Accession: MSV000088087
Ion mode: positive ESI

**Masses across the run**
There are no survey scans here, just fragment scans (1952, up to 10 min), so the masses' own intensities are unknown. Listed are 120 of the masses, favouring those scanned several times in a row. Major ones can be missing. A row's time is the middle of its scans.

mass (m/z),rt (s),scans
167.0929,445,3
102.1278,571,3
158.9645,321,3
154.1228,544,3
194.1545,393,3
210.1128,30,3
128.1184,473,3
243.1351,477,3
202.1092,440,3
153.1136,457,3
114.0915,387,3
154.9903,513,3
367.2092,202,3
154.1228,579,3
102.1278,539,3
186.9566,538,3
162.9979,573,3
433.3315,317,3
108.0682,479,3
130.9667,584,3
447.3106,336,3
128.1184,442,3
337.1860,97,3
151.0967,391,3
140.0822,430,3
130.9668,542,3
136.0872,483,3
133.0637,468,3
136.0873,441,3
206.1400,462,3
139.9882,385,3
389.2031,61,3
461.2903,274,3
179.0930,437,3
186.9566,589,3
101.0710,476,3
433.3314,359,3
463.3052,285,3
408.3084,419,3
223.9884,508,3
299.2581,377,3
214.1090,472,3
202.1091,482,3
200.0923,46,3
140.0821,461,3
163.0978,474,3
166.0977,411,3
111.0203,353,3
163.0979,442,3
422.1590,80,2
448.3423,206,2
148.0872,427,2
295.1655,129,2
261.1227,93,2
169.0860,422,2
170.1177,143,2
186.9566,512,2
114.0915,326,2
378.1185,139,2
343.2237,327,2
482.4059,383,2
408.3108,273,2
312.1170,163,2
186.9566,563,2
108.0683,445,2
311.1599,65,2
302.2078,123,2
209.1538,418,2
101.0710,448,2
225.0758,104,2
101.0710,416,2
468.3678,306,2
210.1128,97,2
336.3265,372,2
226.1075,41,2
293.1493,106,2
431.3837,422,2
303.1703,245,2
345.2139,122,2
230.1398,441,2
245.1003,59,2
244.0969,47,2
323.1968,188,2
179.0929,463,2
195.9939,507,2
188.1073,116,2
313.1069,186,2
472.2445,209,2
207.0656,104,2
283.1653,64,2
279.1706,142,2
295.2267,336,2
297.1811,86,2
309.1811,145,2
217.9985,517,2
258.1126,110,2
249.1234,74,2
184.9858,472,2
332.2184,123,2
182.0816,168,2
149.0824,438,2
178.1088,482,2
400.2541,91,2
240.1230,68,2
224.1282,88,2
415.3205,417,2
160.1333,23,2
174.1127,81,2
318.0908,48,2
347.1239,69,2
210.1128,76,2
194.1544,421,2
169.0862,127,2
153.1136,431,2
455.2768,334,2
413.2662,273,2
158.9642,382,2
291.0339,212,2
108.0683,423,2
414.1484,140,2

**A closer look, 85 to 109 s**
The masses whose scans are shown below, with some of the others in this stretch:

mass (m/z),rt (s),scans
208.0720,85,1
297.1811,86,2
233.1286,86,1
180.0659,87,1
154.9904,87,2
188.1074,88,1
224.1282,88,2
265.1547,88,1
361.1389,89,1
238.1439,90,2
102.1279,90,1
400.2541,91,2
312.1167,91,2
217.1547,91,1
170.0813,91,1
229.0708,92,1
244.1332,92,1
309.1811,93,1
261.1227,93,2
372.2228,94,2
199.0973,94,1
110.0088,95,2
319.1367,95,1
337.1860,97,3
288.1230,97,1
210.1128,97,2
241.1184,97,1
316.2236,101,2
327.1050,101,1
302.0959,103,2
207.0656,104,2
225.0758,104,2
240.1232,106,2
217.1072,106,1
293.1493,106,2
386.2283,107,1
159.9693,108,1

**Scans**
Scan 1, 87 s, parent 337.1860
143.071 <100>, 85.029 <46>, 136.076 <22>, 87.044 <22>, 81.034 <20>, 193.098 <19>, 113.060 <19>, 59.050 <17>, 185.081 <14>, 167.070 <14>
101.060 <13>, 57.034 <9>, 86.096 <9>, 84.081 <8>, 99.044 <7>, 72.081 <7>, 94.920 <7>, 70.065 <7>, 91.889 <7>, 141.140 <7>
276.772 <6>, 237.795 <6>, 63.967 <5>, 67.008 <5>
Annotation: Low-mass fragments fit 143.071 C7H11O3+, 136.076 C8H10NO+, 113.060 C6H9O2+, 101.060 C5H9O2+, 99.044 C5H7O2+, 87.044 C4H7O2+, 86.096 C5H12N+, 85.029 C4H5O2+, 84.081 C5H10N+, 81.034 C5H5O+, 72.081 C4H10N+, 70.065 C4H8N+, 59.050 C3H7O+, 57.034 C3H5O+. Candidate ion formulas, none certain: C15H29O8+, score 0.50. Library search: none.

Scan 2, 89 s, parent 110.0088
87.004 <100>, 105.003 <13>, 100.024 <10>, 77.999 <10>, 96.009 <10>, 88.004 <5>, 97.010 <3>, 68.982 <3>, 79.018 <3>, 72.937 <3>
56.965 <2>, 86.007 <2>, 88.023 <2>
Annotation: Likely magnesium adduct ion: MgC3H4NO2+. Estimated probability 0.94.

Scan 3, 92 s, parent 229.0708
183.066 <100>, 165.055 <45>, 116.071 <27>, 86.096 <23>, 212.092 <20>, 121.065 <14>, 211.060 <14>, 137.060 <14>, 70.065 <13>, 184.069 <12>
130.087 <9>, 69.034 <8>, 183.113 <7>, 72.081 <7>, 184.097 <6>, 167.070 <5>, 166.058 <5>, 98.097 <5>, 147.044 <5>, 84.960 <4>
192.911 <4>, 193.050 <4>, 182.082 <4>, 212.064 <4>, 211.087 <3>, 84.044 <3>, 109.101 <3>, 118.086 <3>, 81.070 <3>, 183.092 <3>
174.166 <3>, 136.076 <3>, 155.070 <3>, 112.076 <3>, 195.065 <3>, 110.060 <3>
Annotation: Losses from the precursor: H2O to 211.060, CH2O2 to 183.066, CH2O2 + H2O to 165.055. Low-mass fragments fit 137.060 C8H9O2+, 121.065 C8H9O+, 70.065 C4H8N+, 69.034 C4H5O+. Formula: undetermined. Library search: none.

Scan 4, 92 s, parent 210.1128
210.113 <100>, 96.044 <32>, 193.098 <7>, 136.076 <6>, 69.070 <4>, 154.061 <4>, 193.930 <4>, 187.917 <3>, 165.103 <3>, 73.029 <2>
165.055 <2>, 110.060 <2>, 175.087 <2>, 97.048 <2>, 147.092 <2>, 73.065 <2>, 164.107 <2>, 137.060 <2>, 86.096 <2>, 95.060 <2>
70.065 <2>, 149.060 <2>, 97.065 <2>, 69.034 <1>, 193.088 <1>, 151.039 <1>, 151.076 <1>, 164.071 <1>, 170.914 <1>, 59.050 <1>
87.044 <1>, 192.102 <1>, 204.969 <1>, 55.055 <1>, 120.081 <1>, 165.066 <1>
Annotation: Ion formula probably C11H16NO3+. Estimated probability 0.68.
Fragment ions: 210.113 = C11H16NO3+ precursor | 165.055 = C9H9O3+ loss of C2H7N | 164.107 = C10H14NO+ loss of CH2O2 | 149.060 = C9H9O2+ loss of C2H7NO | 137.060 = C8H9O2+ loss of C3H7NO | 136.076 = C8H10NO+ loss of C3H6O2 | 110.060 = C6H8NO+ | 97.065 = C6H9O+ | 96.044 = C5H6NO+ | 86.096 = C5H12N+ | 73.065 = C4H9O+ | 73.029 = C3H5O2+ | 70.065 = C4H8N+ | 69.070 = C5H9+ | 69.034 = C4H5O+
Ranked candidates for C11H15NO3 [M+H]+: 6-(4-oxo-1-pyridinyl)hexanoic acid, O=C(O)CCCCCn1ccc(=O)cc1: 11% | 2-(3-hydroxypyridin-1-ium-1-yl)-4-methylpentanoate, CC(C)CC(C(=O)[O-])[n+]1cccc(O)c1: 9% | other: 80%

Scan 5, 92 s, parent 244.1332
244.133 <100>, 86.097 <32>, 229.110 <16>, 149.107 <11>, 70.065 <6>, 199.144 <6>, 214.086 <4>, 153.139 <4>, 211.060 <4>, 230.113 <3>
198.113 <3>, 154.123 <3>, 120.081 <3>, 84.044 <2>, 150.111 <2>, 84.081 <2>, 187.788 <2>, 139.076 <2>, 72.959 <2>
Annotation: The ion is C15H18NO2+. Estimated probability 0.97.
Fragment ions: 244.133 = C15H18NO2+ precursor | 229.110 = C14H15NO2+• | 214.086 = C13H12NO2+ loss of C2H6 | 139.076 = C8H11O2+ | 120.081 = C8H10N+ | 86.097 = C5H12N+ | 84.081 = C5H10N+ | 84.044 = C4H6NO+ | 70.065 = C4H8N+
Ranked candidates for C15H17NO2 [M+H]+: 4-methoxy-N-(4-methoxyphenyl)-N-methylaniline, COc1ccc(N(C)c2ccc(OC)cc2)cc1: 11% | other: 89%

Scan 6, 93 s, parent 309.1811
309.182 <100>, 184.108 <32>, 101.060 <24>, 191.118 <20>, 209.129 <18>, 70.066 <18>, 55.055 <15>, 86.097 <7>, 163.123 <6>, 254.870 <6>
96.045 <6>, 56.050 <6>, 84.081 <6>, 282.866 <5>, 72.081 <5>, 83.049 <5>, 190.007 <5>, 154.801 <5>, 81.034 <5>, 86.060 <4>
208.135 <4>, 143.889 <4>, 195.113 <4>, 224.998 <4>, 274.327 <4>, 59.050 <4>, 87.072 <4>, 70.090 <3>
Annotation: The ion is C16H25N2O4+. A better scan would help confirm this. Estimated probability 0.96.
Fragment ions: 309.182 = C16H25N2O4+ precursor | 209.129 = C11H17N2O2+ | 195.113 = C10H15N2O2+ | 191.118 = C11H15N2O+ | 163.123 = C10H15N2+ | 101.060 = C5H9O2+ | 96.045 = C5H6NO+ | 86.097 = C5H12N+ | 86.060 = C4H8NO+ | 84.081 = C5H10N+ | 83.049 = C5H7O+ | 81.034 = C5H5O+ | 72.081 = C4H10N+ | 70.066 = C4H8N+ | 59.050 = C3H7O+ | 56.050 = C3H6N+ | 55.055 = C4H7+

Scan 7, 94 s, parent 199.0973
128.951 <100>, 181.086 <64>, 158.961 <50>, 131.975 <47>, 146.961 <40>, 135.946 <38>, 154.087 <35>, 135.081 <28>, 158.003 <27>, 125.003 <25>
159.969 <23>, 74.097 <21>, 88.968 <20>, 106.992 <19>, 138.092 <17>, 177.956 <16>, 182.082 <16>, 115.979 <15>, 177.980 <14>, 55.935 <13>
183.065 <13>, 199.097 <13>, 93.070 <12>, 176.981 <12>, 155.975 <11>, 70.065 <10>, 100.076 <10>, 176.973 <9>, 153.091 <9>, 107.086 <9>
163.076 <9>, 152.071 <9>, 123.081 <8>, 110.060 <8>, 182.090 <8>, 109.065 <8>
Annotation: Ion formula probably C10H15O4+. Another ion of the same compound would help confirm this. Some main peaks are unassigned, so the spectrum may be mixed.

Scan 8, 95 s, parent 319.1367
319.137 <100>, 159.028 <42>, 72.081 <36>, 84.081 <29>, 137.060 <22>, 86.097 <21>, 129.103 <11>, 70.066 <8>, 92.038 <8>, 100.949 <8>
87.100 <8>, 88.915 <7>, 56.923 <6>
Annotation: Low-mass fragments fit 137.060 C8H9O2+, 129.103 C6H13N2O+, 86.097 C5H12N+, 84.081 C5H10N+, 72.081 C4H10N+, 70.066 C4H8N+. Formula: undetermined. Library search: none.

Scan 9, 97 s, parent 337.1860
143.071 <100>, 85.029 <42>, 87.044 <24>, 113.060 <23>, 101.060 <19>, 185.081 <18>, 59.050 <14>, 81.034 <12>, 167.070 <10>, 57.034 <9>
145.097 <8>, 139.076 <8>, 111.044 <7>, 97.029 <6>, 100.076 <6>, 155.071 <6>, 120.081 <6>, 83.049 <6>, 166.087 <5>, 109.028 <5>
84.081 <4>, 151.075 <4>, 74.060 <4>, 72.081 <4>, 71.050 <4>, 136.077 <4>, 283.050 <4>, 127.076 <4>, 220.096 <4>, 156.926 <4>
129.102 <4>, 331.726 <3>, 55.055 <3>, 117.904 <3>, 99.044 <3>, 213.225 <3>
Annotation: Candidate ion formulas, none certain: C15H29O8+, score 0.76. The first would be C15H28O8 as [M+H]+. Assuming C15H29O8+: fragment formulas: 185.081 C9H13O4+, 167.070 C9H11O3+, 155.071 C8H11O3+, 151.075 C9H11O2+, 143.071 C7H11O3+, 139.076 C8H11O2+, 113.060 C6H9O2+, 111.044 C6H7O2+, 109.028 C6H5O2+, 101.060 C5H9O2+, 97.029 C5H5O2+, 87.044 C4H7O2+, 85.029 C4H5O2+, 83.049 C5H7O+, 81.034 C5H5O+, 71.050 C4H7O+, 59.050 C3H7O+, 57.034 C3H5O+. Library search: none.

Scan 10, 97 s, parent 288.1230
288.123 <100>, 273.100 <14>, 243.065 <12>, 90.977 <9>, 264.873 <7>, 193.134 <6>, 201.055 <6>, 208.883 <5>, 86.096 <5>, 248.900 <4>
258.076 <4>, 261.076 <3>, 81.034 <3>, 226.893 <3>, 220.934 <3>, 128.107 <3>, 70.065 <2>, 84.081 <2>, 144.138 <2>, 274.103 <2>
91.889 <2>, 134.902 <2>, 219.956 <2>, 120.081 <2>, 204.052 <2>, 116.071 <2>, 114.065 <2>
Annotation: Ion formula probably C16H18NO4+. A better scan would help confirm this.

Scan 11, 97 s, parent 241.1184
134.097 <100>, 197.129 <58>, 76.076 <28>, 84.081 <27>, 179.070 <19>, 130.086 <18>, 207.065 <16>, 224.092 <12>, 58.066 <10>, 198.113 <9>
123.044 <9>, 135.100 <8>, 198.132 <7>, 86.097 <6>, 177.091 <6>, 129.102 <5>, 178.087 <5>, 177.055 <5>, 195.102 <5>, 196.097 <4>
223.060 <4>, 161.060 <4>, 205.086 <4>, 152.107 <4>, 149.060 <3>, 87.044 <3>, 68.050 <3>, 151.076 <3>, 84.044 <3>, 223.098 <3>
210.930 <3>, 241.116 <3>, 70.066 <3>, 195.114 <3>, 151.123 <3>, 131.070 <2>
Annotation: Ion C11H17N2O4+, likely [M+H]+ of C11H16N2O4; structure open. Estimated probability 0.86. Class: Carboxylic acids and derivatives.
Fragment ions: 241.116 = C11H17N2O4+ precursor | 224.092 = C11H14NO4+ loss of NH3 | 198.113 = C10H16NO3+ loss of HNCO | 197.129 = C10H17N2O2+ loss of CO2 | 196.097 = C10H14NO3+ loss of CH3NO | 179.070 = C10H11O3+ loss of CH6N2O | 178.087 = C10H12NO2+ loss of CH5NO2 | 177.055 = C10H9O3+ | 134.097 = C9H12N+ | 130.086 = C6H12NO2+ | 129.102 = C6H13N2O+ | 123.044 = C7H7O2+ | 86.097 = C5H12N+ | 84.081 = C5H10N+ | 76.076 = C3H10NO+ | 58.066 = C3H8N+
Ranked candidates for C11H16N2O4 [M+H]+: NC(CCCCn1cccc1C(=O)O)C(=O)O (in silico): 12% | other: 88%

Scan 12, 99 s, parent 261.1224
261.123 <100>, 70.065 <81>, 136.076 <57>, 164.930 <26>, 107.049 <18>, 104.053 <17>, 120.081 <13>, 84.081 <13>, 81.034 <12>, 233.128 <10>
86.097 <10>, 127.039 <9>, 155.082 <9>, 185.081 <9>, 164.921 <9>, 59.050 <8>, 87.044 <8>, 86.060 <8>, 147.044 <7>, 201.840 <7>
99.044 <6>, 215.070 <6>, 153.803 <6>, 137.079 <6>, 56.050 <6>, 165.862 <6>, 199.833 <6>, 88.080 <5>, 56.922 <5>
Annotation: Tentatively cyclo(tyrosyl-prolyl), O=C1NC(Cc2ccc(O)cc2)C(=O)N2CCCC12 or a related isomer (C14H16N2O3, [M+H]+). A better scan would help confirm this. Estimated probability 0.58.
Fragment ions: 261.123 = C14H17N2O3+ precursor | 233.128 = C13H17N2O2+ loss of CO | 215.070 = C13H11O3+ loss of CH6N2 | 155.082 = C7H11N2O2+ | 147.044 = C9H7O2+ | 136.076 = C8H10NO+ | 127.039 = C6H7O3+ | 120.081 = C8H10N+ | 107.049 = C7H7O+ | 99.044 = C5H7O2+ | 87.044 = C4H7O2+ | 86.097 = C5H12N+ | 86.060 = C4H8NO+ | 84.081 = C5H10N+ | 81.034 = C5H5O+ | 70.065 = C4H8N+ | 59.050 = C3H7O+ | 56.050 = C3H6N+

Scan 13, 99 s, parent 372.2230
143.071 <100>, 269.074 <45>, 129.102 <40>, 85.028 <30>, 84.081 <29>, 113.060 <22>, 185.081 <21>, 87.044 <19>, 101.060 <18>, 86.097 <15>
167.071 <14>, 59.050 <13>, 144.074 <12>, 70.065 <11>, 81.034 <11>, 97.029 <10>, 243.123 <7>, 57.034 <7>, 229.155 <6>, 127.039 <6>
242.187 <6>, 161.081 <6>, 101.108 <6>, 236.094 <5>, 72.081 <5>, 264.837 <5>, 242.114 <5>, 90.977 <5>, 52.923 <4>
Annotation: Ion formula probably C15H34NO9+. Estimated probability 0.64.
Fragment ions: 243.123 = C12H19O5+ | 185.081 = C9H13O4+ | 167.071 = C9H11O3+ | 161.081 = C7H13O4+ | 143.071 = C7H11O3+ | 127.039 = C6H7O3+ | 113.060 = C6H9O2+ | 101.060 = C5H9O2+ | 97.029 = C5H5O2+ | 87.044 = C4H7O2+ | 85.028 = C4H5O2+ | 81.034 = C5H5O+ | 59.050 = C3H7O+ | 57.034 = C3H5O+

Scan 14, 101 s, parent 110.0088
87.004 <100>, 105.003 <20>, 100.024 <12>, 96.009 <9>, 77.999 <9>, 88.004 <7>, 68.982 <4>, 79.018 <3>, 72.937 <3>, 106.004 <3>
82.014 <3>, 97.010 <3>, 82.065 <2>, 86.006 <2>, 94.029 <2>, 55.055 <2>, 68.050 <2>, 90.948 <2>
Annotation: Likely magnesium adduct ion: MgC3H4NO2+. Estimated probability 0.94.

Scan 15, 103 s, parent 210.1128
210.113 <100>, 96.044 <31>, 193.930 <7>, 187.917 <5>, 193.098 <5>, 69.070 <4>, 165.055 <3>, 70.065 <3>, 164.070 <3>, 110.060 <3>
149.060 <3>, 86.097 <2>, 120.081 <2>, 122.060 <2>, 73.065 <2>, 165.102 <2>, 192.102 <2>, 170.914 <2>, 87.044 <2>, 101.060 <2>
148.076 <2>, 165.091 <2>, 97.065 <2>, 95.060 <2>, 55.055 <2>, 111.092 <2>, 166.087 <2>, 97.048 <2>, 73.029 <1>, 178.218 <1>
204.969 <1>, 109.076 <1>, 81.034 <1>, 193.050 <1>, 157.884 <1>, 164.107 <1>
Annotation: Ion C11H16NO3+, likely [M+H]+ of C11H15NO3; structure open. Estimated probability 0.84.
Fragment ions: 210.113 = C11H16NO3+ precursor | 192.102 = C11H14NO2+ loss of H2O | 166.087 = C9H12NO2+ loss of C2H4O | 165.091 = C10H13O2+ loss of CH3NO | 165.055 = C9H9O3+ loss of C2H7N | 164.070 = C9H10NO2+ loss of C2H6O | 149.060 = C9H9O2+ loss of C2H7NO | 148.076 = C9H10NO+ loss of C2H6O2 | 122.060 = C7H8NO+ loss of C4H8O2 | 120.081 = C8H10N+ loss of C3H6O3 | 110.060 = C6H8NO+ | 101.060 = C5H9O2+ | 97.065 = C6H9O+ | 96.044 = C5H6NO+ | 87.044 = C4H7O2+ | 86.097 = C5H12N+ | 73.065 = C4H9O+ | 73.029 = C3H5O2+ | 70.065 = C4H8N+ | 69.070 = C5H9+ | 55.055 = C4H7+
Ranked candidates for C11H15NO3 [M+H]+: 6-(4-oxo-1-pyridinyl)hexanoic acid, O=C(O)CCCCCn1ccc(=O)cc1: 21% | CCC(C)C(C(=O)O)n1ccccc1=O (in silico): 3% | other: 76%

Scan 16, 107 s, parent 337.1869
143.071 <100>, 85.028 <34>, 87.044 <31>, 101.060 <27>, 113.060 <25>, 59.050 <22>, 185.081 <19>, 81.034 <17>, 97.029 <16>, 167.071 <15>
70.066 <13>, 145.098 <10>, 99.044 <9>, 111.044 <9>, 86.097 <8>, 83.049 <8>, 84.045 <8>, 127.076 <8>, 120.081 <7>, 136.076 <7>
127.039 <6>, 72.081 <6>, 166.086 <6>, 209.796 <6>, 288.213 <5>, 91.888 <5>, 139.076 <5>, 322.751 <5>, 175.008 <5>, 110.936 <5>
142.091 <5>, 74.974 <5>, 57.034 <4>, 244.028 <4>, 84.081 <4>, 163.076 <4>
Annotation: Candidate ion formulas, none certain: C16H25N4O4+, score 0.64. The first would be C16H24N4O4 as [M+H]+. Assuming C16H25N4O4+: assigned ions: 185.081 C9H13O4+, 167.071 C9H11O3+, 166.086 C9H12NO2+, 163.076 C10H11O2+, 145.098 C6H13N2O2+, 143.071 C7H11O3+, 139.076 C8H11O2+, 136.076 C8H10NO+, 127.076 C7H11O2+, 127.039 C6H7O3+, 120.081 C8H10N+, 113.060 C6H9O2+, 111.044 C6H7O2+, 101.060 C5H9O2+, 99.044 C5H7O2+, 97.029 C5H5O2+, 87.044 C4H7O2+, 86.097 C5H12N+, 85.028 C4H5O2+, 84.081 C5H10N+, 84.045 C4H6NO+, 83.049 C5H7O+, 81.034 C5H5O+, 72.081 C4H10N+, 70.066 C4H8N+, 59.050 C3H7O+, 57.034 C3H5O+. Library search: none.

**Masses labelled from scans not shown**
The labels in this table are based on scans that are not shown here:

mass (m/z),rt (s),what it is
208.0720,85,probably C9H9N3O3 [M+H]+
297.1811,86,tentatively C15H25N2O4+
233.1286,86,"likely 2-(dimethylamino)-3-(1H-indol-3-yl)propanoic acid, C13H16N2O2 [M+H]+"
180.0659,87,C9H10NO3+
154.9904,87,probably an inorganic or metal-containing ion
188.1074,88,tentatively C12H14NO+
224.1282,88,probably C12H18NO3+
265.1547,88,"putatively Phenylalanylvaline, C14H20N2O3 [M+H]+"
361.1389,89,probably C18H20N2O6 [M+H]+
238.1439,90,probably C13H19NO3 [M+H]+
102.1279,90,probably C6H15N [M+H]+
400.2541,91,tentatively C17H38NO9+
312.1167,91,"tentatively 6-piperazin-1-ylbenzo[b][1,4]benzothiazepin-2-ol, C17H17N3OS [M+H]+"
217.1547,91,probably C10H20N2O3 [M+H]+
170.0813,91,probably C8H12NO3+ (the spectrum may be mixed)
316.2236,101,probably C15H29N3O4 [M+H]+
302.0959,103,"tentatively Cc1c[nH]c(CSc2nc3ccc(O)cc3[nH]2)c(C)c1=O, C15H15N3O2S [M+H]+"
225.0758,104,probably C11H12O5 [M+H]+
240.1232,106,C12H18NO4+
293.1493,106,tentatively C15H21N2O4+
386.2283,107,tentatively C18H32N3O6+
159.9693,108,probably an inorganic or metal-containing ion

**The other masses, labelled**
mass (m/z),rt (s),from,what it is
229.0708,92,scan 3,no label
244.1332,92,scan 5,C15H18NO2+
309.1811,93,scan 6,probably C16H25N2O4+
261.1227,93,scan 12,"tentatively cyclo(tyrosyl-prolyl) or an isomer, C14H16N2O3 [M+H]+"
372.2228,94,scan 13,tentatively C15H34NO9+
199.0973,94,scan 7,tentatively C10H15O4+ (the spectrum may be mixed)
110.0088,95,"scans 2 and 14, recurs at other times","probably a magnesium adduct ion (perhaps background, or a peak's tail)"
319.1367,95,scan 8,no label
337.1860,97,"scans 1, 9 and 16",no label
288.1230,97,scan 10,tentatively C16H18NO4+
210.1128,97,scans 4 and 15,probably C11H15NO3 [M+H]+
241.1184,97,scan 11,probably C11H16N2O4 [M+H]+
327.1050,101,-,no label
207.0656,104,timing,probably [M+H-H2O]+ of the molecule that gives 225.0758 (C11H12O5)
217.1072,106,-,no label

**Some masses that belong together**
- At 104 s, 2 masses probably come from one molecule, C11H12O5: 225.0758 [M+H]+ and 207.0656 [M+H-H2O]+.